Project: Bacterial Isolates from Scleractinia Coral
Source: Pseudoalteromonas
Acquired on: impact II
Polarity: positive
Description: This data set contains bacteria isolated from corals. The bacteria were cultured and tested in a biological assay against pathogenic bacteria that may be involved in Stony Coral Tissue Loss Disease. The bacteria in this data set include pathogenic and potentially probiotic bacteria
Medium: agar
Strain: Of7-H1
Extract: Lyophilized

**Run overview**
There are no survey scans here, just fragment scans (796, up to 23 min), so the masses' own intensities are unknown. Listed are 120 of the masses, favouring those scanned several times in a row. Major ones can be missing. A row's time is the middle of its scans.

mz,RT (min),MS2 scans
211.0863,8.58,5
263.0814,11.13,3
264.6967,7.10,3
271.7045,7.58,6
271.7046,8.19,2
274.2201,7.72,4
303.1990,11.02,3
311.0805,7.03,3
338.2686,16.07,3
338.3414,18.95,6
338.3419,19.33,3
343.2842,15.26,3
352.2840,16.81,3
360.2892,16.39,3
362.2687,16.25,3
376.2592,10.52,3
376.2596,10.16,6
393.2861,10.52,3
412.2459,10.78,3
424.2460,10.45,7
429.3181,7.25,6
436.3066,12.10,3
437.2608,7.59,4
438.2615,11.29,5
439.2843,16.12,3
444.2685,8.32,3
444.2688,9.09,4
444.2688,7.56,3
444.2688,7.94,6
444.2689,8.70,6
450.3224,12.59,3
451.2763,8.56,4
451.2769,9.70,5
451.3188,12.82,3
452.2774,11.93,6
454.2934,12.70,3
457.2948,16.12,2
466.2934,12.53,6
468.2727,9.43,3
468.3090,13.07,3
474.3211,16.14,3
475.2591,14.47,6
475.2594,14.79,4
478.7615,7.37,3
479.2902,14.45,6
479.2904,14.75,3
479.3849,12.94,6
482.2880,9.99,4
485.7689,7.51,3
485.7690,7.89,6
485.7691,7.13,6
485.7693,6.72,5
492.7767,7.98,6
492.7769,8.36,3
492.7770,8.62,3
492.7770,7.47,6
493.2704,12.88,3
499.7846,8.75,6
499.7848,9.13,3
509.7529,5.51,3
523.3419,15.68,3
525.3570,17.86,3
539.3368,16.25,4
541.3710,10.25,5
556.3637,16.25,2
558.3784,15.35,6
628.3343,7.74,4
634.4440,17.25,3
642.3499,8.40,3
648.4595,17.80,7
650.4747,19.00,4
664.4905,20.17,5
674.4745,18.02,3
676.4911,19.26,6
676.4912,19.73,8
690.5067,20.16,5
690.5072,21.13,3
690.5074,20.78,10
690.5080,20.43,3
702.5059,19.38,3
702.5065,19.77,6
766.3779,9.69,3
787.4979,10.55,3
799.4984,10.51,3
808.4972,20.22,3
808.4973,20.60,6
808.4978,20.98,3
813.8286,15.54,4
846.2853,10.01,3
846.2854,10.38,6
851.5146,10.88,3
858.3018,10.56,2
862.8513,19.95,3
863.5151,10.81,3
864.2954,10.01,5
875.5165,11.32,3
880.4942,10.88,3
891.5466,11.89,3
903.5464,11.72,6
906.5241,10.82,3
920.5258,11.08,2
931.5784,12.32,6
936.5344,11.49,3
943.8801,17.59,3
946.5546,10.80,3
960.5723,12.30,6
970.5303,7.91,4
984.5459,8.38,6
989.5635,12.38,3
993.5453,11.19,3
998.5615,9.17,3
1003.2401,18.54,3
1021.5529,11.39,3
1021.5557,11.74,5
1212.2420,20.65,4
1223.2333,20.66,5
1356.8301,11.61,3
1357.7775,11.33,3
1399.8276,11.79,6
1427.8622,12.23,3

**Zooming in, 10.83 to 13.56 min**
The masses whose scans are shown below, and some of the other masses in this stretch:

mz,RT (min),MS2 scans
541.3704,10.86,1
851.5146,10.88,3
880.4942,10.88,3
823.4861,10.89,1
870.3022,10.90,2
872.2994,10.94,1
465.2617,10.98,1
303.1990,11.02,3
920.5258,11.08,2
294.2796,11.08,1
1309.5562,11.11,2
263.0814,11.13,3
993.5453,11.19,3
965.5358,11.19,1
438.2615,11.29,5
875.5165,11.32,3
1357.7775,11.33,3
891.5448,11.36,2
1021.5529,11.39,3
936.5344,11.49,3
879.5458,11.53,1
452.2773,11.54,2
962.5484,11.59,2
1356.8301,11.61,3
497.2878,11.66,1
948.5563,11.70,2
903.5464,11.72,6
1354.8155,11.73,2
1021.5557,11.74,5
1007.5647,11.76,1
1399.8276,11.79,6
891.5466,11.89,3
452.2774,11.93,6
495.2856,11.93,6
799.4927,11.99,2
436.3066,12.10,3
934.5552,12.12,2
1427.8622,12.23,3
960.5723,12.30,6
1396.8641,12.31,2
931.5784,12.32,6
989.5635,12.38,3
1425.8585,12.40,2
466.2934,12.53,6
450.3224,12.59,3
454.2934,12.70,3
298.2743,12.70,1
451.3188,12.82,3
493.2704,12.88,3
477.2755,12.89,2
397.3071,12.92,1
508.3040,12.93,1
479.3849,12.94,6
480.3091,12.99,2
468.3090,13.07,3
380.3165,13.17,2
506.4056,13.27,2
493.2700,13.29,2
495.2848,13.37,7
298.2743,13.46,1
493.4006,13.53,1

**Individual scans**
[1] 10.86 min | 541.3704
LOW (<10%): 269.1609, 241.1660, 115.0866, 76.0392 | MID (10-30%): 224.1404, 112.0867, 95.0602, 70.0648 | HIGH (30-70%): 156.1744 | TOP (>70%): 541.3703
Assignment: Ion formula probably C26H49N6O6+. (p = 0.64).
Assigned peaks:
  541.3703: C26H49N6O6+ (precursor)
  269.1609: C12H21N4O3+
  241.1660: C11H21N4O2+
  156.1744: C10H22N+
  115.0866: C5H11N2O+
  112.0867: C5H10N3+
  95.0602: C5H7N2+
  76.0392: C2H6NO2+
  70.0648: C4H8N+

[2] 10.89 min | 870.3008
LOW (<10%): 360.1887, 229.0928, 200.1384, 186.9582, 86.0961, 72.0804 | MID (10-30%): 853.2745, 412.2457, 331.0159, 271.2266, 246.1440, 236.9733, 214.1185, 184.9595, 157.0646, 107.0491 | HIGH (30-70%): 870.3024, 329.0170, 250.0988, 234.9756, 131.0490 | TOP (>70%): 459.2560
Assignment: [M+H]+ of C40H52BrN7O10; a weak lead is Bromoalterochromide B', CC(C)CC1NC(=O)C(CC(N)=O)NC(=O)C(CC(N)=O)NC(=O)C(C(C)C)NC(=O)C(NC(=O)C=CC=CC=CC=CC=Cc2ccc(O)c(Br)c2)C(C)OC1=O or something close to it. (p = 0.50). Likely class: Peptidomimetics.
Assigned peaks:
  870.3024: C40H53BrN7O10+ (precursor)
  853.2745: C40H50BrN6O10+ (NH3 lost)
  271.2266: C16H31O3+
  246.1440: C10H20N3O4+
  234.9756: C11H8BrO+
  214.1185: C9H16N3O3+
  184.9595: C7H6BrO+
  157.0646: C11H9O+
  131.0490: C9H7O+
  107.0491: C7H7O+
  72.0804: C4H10N+

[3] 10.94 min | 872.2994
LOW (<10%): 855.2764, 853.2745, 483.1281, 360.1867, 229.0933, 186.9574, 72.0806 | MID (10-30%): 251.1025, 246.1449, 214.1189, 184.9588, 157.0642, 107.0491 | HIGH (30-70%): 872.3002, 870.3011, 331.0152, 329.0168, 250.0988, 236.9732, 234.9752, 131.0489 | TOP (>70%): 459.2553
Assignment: Ion formula probably C40H53BrN7O10+. The selected precursor is its M+2 isotope peak. (p = 0.53)

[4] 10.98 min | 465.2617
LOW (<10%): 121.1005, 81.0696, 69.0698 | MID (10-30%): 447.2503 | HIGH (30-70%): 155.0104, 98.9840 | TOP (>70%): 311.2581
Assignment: Tentatively the lipid LPG 16:1 (C22H43O9P, [M+H-H2O]+). (p = 0.59).
Assigned peaks:
  447.2503: C22H40O7P+ (H2O lost)
  311.2581: C19H35O3+ (C3H7O5P lost)
  155.0104: C3H8O5P+
  121.1005: C9H13+
  98.9840: H4O4P+
  81.0696: C6H9+
  69.0698: C5H9+

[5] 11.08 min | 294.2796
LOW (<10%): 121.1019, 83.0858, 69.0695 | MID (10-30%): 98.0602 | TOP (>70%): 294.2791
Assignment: Likely formula C19H35NO ([M+H]+, ion C19H36NO+). (p = 0.89).
Assigned peaks:
  294.2791: C19H36NO+ (precursor)
  121.1019: C9H13+ (C10H23NO lost)
  98.0602: C5H8NO+ (C14H28 lost)
  83.0858: C6H11+
  69.0695: C5H9+
Structure candidates for C19H35NO [M+H]+, most likely first:
  14% N-(7-methyltridecan-7-yl)pent-4-ynamide, C#CCCC(=O)NC(C)(CCCCCC)CCCCCC
  5% 3,7,11-trimethyl-N-(2-methylpropyl)dodeca-2,4-dienamide, CC(C=CCC(C)CCCC(C)C)=CC(=O)NCC(C)C
  5% CCCCCCC1CCC2CCCCC23CCC(CO)N13
  76% something else

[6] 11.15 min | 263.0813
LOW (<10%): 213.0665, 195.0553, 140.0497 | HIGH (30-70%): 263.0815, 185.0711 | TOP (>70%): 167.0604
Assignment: [M+H]+ of C16H10N2O2; best candidate, uncertain: furan-2-yl(9H-pyrido[3,4-b]indol-1-yl)methanone, O=C(c1ccco1)c1nccc2c1[nH]c1ccccc12. (p = 0.66).
Assigned peaks:
  263.0815: C16H11N2O2+ (precursor)
  213.0665: C12H9N2O2+ (C4H2 lost)
  195.0553: C12H7N2O+ (C4H4O lost)
  167.0604: C11H7N2+ (C5H4O2 lost)
  140.0497: C10H6N+ (C6H5NO2 lost)
Structure candidates for C16H10N2O2 [M+H]+, most likely first:
  66% furan-2-yl(9H-pyrido[3,4-b]indol-1-yl)methanone, O=C(c1ccco1)c1nccc2c1[nH]c1ccccc12
  3% furan-2-yl(pyrrolo[1,2-a]quinoxalin-4-yl)methanone, O=C(c1ccco1)c1nc2ccccc2n2cccc12
  31% something else

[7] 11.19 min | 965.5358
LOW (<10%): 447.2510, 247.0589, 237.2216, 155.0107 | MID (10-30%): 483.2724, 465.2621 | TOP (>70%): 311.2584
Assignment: Ion formula probably C44H87O18P2+. (p = 0.81). Likely class: Glycerophospholipids.
Assigned peaks:
  311.2584: C19H35O3+
  155.0107: C3H8O5P+

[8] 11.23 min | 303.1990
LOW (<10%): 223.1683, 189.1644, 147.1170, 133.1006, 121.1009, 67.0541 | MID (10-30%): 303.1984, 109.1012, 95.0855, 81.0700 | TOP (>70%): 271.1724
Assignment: Precursor loses CH4O to 271.1724. Tentative formulas, best first: C16H31O3S+, score 0.86. Under C16H31O3S+: assigned ions: 271.1724 C15H27O2S+, 189.1644 C14H21+, 121.1009 C9H13+, 109.1012 C8H13+, 95.0855 C7H11+, 81.0700 C6H9+, 67.0541 C5H7+.

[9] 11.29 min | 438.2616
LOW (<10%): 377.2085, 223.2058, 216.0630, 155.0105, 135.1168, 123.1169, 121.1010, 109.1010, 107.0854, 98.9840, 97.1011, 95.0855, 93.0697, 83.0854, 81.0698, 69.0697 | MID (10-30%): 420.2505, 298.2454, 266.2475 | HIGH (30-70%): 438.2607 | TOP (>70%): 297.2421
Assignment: [M+H]+ of LPE 15:1, C20H40NO7P (rule-based lipid annotation).
Assigned peaks:
  438.2607: C20H41NO7P+ (precursor)
  420.2505: C20H39NO6P+ (H2O lost)
  377.2085: C18H34O6P+ (C2H7NO lost)
  297.2421: C18H33O3+ (C2H8NO4P lost)
  266.2475: C17H32NO+ (C3H9O6P lost)
  216.0630: C5H15NO6P+
  135.1168: C10H15+
  121.1010: C9H13+
  98.9840: H4O4P+
  95.0855: C7H11+
  83.0854: C6H11+
  81.0698: C6H9+

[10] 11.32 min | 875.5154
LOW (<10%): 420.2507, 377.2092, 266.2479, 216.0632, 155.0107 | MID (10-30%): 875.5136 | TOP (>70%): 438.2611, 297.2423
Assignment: Elutes with scan 9, and the two masses fit one molecule, C20H40NO7P, as [M+H]+ there and [2M+H]+ here. So this ion is probably C40H81N2O14P2+.
Assigned peaks:
  875.5136: C40H81N2O14P2+ (precursor)
  297.2423: C18H33O3+
  266.2479: C17H32NO+
  216.0632: C5H15NO6P+

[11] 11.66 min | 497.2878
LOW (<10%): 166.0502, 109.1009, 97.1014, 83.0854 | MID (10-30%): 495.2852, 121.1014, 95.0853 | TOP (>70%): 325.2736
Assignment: Tentatively the lipid LPG 17:1 (C23H45O9P, [M+H]+). (p = 0.70).
Assigned peaks:
  325.2736: C20H37O3+ (C3H9O6P lost)
  121.1014: C9H13+
  109.1009: C8H13+
  97.1014: C7H13+
  95.0853: C7H11+
  83.0854: C6H11+

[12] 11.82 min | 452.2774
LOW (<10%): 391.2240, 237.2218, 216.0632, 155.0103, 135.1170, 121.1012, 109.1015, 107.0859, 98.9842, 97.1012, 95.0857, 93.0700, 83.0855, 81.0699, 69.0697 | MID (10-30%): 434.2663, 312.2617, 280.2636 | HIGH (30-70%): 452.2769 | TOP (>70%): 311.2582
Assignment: Level 3: LPE 16:1 | C21H42NO7P | [M+H]+. The chain is known only by its carbons and double bonds.
Assigned peaks:
  452.2769: C21H43NO7P+ (precursor)
  434.2663: C21H41NO6P+ (H2O lost)
  391.2240: C19H36O6P+ (C2H7NO lost)
  311.2582: C19H35O3+ (C2H8NO4P lost)
  280.2636: C18H34NO+ (C3H9O6P lost)
  216.0632: C5H15NO6P+
  121.1012: C9H13+
  98.9842: H4O4P+
  97.1012: C7H13+
  95.0857: C7H11+
  83.0855: C6H11+
  81.0699: C6H9+

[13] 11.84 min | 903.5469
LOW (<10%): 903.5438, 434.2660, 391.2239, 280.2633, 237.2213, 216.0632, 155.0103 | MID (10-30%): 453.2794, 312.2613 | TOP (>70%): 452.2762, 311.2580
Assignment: Ion formula probably C42H85N2O14P2+. (p = 0.82). Likely class: Glycerophospholipids.
Assigned peaks:
  903.5438: C42H85N2O14P2+ (precursor)
  452.2762: C21H43NO7P+
  311.2580: C19H35O3+
  280.2633: C18H34NO+
  216.0632: C5H15NO6P+

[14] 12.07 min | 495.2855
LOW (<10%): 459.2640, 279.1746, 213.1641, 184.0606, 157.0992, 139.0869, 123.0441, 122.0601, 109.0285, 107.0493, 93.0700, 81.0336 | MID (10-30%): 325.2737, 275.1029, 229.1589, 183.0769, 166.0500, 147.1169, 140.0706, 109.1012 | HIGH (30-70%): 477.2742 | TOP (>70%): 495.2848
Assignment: Likely formula C29H38N2O5 ([M+H]+, ion C29H39N2O5+). (p = 0.85).
Assigned peaks:
  495.2848: C29H39N2O5+ (precursor)
  477.2742: C29H37N2O4+ (H2O lost)
  459.2640: C29H35N2O3+ (2 H2O lost)
  279.1746: C20H23O+
  275.1029: C14H15N2O4+
  229.1589: C16H21O+
  213.1641: C16H21+
  184.0606: C8H10NO4+
  183.0769: C8H11N2O3+
  166.0500: C8H8NO3+
  147.1169: C11H15+
  140.0706: C7H10NO2+
  139.0869: C7H11N2O+
  123.0441: C7H7O2+
  122.0601: C7H8NO+
  109.1012: C8H13+
  109.0285: C6H5O2+
  107.0493: C7H7O+
  93.0700: C7H9+
  81.0336: C5H5O+
Structure candidates for C29H38N2O5 [M+H]+, most likely first:
  16% Ikarugamycin epoxide, CCC1C(C)CC2C3CC4C=CC(O)=C5C(=O)NC(CCCNC(=O)C=CCC4C3C3OC3C12)C5=O
  14% Xanthobaccin C, CCC1CC2CC3C4CC=CC(=O)NCCCC5NC(=O)C(=C5O)C(=O)C=CC4CC(=O)C3C2C1C
  70% something else

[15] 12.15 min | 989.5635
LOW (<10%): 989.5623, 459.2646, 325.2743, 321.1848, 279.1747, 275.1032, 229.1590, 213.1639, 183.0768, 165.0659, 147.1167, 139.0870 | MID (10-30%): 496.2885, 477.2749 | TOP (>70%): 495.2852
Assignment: Ion formula probably C58H77N4O10+. (p = 0.66).
Assigned peaks:
  989.5623: C58H77N4O10+ (precursor)
  495.2852: C29H39N2O5+
  477.2749: C29H37N2O4+
  229.1590: C16H21O+

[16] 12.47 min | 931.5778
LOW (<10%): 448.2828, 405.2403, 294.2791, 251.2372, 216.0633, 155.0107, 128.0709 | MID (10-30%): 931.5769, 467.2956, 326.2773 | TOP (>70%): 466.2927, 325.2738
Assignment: Ion formula probably C44H89N2O14P2+. (p = 0.81). Likely class: Glycerophospholipids.
Assigned peaks:
  931.5769: C44H89N2O14P2+ (precursor)
  325.2738: C20H37O3+
  294.2791: C19H36NO+
  216.0633: C5H15NO6P+
  128.0709: C6H10NO2+

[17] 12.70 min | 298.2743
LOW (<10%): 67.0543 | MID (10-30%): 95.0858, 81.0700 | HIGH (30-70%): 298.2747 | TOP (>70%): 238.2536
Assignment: Likely formula C18H35NO2 ([M+H]+, ion C18H36NO2+). (p = 0.87).
Assigned peaks:
  298.2747: C18H36NO2+ (precursor)
  238.2536: C16H32N+ (C2H4O2 lost)
  95.0858: C7H11+
  81.0700: C6H9+
  67.0543: C5H7+

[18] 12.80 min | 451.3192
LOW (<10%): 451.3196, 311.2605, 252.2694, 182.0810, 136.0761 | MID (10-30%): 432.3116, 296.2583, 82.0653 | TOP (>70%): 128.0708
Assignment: Fragments with one fitting formula: 136.0761 C8H10NO+, 82.0653 C5H8N+. Tentative formulas, best first: C25H43N2O5+, score 0.09.

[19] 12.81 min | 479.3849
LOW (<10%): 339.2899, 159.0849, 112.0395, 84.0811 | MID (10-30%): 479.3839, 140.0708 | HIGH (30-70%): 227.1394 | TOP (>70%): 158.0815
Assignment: Ion formula probably C28H51N2O4+. This scan alone may not settle the call. (p = 0.68).
Assigned peaks:
  479.3839: C28H51N2O4+ (precursor)
  339.2899: C21H39O3+ (C7H12N2O lost)
  227.1394: C11H19N2O3+
  158.0815: C7H12NO3+
  140.0708: C7H10NO2+
  84.0811: C5H10N+
Structure candidates for C28H50N2O4 [M+H]+, most likely first:
  12% CC(CCC(=O)NCCN(C)C)C1CCC2C3C(O)CC4CC(O)CCC4(C)C3CC(O)C12C
  4% Putrescine-CA, CC(CCC(=O)NCCCCN)C1CCC2C3C(O)CC4CC(O)CCC4(C)C3CC(O)C12C
  84% something else

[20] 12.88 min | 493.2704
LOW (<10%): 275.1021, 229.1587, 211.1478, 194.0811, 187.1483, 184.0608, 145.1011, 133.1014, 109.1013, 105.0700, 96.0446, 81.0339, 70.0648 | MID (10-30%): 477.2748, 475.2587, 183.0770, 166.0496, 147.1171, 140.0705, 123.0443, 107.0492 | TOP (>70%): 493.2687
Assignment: Likely formula C29H36N2O5 ([M+H]+, ion C29H37N2O5+). (p = 0.86).
Assigned peaks:
  493.2687: C29H37N2O5+ (precursor)
  475.2587: C29H35N2O4+ (H2O lost)
  275.1021: C14H15N2O4+
  229.1587: C16H21O+
  211.1478: C16H19+
  194.0811: C10H12NO3+
  187.1483: C14H19+
  184.0608: C8H10NO4+
  183.0770: C8H11N2O3+
  166.0496: C8H8NO3+
  147.1171: C11H15+
  145.1011: C11H13+
  140.0705: C7H10NO2+
  133.1014: C10H13+
  123.0443: C7H7O2+
  109.1013: C8H13+
  107.0492: C7H7O+
  105.0700: C8H9+
  96.0446: C5H6NO+
  81.0339: C5H5O+
  70.0648: C4H8N+

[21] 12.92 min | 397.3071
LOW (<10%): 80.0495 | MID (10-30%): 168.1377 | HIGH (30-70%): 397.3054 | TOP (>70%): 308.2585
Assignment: Ion formula probably C22H41N2O4+. (p = 0.52). Likely class: Carboxylic acids and derivatives.
Assigned peaks:
  397.3054: C22H41N2O4+ (precursor)
  308.2585: C19H34NO2+ (C3H7NO2 lost)
  168.1377: C10H18NO+
  80.0495: C5H6N+

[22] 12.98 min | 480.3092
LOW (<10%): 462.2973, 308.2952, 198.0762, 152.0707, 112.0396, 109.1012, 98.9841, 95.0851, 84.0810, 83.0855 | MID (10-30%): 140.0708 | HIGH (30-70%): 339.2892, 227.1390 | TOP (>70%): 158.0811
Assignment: LPE 18:1, C23H46NO7P, [M+H]+; lysophosphatidylethanolamine by its class-specific fragments.
Assigned peaks:
  462.2973: C23H45NO6P+ (H2O lost)
  339.2892: C21H39O3+ (C2H8NO4P lost)
  308.2952: C20H38NO+ (C3H9O6P lost)
  198.0762: C9H12NO4+
  158.0811: C7H12NO3+
  140.0708: C7H10NO2+
  95.0851: C7H11+
  84.0810: C5H10N+

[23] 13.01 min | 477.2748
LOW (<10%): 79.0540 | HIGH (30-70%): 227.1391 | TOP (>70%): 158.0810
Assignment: The ion is C29H37N2O4+. Another ion of the same compound would help confirm this. (p = 0.93).
Assigned peaks:
  227.1391: C11H19N2O3+
  158.0810: C7H12NO3+
  79.0540: C6H7+

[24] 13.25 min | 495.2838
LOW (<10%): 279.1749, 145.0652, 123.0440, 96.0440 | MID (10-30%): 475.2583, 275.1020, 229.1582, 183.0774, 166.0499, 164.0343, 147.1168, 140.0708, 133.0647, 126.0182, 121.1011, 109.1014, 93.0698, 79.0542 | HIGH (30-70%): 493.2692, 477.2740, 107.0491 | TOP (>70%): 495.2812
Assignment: Precursor loses H2O to 477.2740. Fragments with one fitting formula: 147.1168 C11H15+, 126.0182 C5H4NO3+, 121.1011 C9H13+, 109.1014 C8H13+, 93.0698 C7H9+, 79.0542 C6H7+. Tentative formulas, best first: C29H39N2O5+, score 0.42.

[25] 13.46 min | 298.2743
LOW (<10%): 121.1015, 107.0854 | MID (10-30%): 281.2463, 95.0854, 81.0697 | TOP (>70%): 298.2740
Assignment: The ion is C18H36NO2+. (p = 1.00).
Assigned peaks:
  298.2740: C18H36NO2+ (precursor)
  281.2463: C18H33O2+ (NH3 lost)
  121.1015: C9H13+
  107.0854: C8H11+
  95.0854: C7H11+
  81.0697: C6H9+

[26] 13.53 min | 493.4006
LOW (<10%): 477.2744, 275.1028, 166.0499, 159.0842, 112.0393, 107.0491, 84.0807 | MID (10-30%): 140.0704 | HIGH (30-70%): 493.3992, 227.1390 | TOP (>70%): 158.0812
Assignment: Tentative formulas, best first: C29H53N2O4+, score 0.75. Under C29H53N2O4+: fragment formulas: 227.1390 C11H19N2O3+, 158.0812 C7H12NO3+, 140.0704 C7H10NO2+, 84.0807 C5H10N+.

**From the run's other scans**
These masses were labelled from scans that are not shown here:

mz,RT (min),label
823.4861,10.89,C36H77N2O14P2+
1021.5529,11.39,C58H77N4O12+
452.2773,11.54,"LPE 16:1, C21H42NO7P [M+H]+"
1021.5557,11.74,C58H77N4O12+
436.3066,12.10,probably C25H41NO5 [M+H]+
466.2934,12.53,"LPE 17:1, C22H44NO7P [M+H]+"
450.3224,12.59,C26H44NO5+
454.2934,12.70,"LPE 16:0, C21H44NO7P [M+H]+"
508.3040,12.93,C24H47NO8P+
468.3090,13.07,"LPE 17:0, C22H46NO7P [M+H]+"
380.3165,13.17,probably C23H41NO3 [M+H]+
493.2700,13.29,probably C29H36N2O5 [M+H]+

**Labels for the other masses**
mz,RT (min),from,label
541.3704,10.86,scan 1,tentatively C26H49N6O6+
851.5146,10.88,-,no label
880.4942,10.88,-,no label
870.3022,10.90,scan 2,"tentatively Bromoalterochromide B' or an isomer, C40H52BrN7O10 [M+H]+"
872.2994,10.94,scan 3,perhaps an isotope peak of C40H53BrN7O10+
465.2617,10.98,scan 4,"tentatively LPG 16:1, C22H43O9P [M+H-H2O]+"
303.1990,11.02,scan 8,no label
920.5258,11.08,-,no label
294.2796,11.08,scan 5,probably C19H35NO [M+H]+
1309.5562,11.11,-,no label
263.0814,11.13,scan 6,"tentatively furan-2-yl(9H-pyrido[3,4-b]indol-1-yl)methanone, C16H10N2O2 [M+H]+"
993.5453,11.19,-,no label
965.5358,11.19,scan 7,tentatively C44H87O18P2+
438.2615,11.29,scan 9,"LPE 15:1, C20H40NO7P [M+H]+"
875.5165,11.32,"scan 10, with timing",probably [2M+H]+ of the molecule that gives 438.2615 (LPE 15:1)
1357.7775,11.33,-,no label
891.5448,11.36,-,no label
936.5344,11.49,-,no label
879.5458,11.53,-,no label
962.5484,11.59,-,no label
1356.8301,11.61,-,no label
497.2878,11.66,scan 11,"tentatively LPG 17:1, C23H45O9P [M+H]+"
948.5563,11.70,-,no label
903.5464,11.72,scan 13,tentatively C42H85N2O14P2+
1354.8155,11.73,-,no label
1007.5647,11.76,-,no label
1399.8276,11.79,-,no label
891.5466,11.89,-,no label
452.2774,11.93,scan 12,"LPE 16:1, C21H42NO7P [M+H]+"
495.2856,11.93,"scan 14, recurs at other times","probably C29H38N2O5 [M+H]+ (perhaps background, or a peak's tail)"
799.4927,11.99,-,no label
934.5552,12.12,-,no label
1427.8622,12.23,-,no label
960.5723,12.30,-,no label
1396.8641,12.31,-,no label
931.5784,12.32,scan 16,tentatively C44H89N2O14P2+
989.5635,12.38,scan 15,tentatively C58H77N4O10+
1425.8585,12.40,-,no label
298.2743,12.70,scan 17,probably C18H35NO2 [M+H]+
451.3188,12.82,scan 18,no label
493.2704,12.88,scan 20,probably C29H36N2O5 [M+H]+
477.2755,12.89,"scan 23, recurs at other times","probably C29H37N2O4+ (perhaps background, or a peak's tail)"
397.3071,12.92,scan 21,tentatively C22H41N2O4+
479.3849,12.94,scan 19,tentatively C28H51N2O4+
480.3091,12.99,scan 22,"LPE 18:1, C23H46NO7P [M+H]+"
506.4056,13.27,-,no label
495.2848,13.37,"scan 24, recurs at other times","no label (perhaps background, or a peak's tail)"
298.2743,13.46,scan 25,C18H36NO2+
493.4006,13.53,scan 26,no label

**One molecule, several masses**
- At 11.29 min, 2 masses probably come from one molecule, LPE 15:1 (C20H40NO7P): 438.2615 [M+H]+ and 875.5165 [2M+H]+.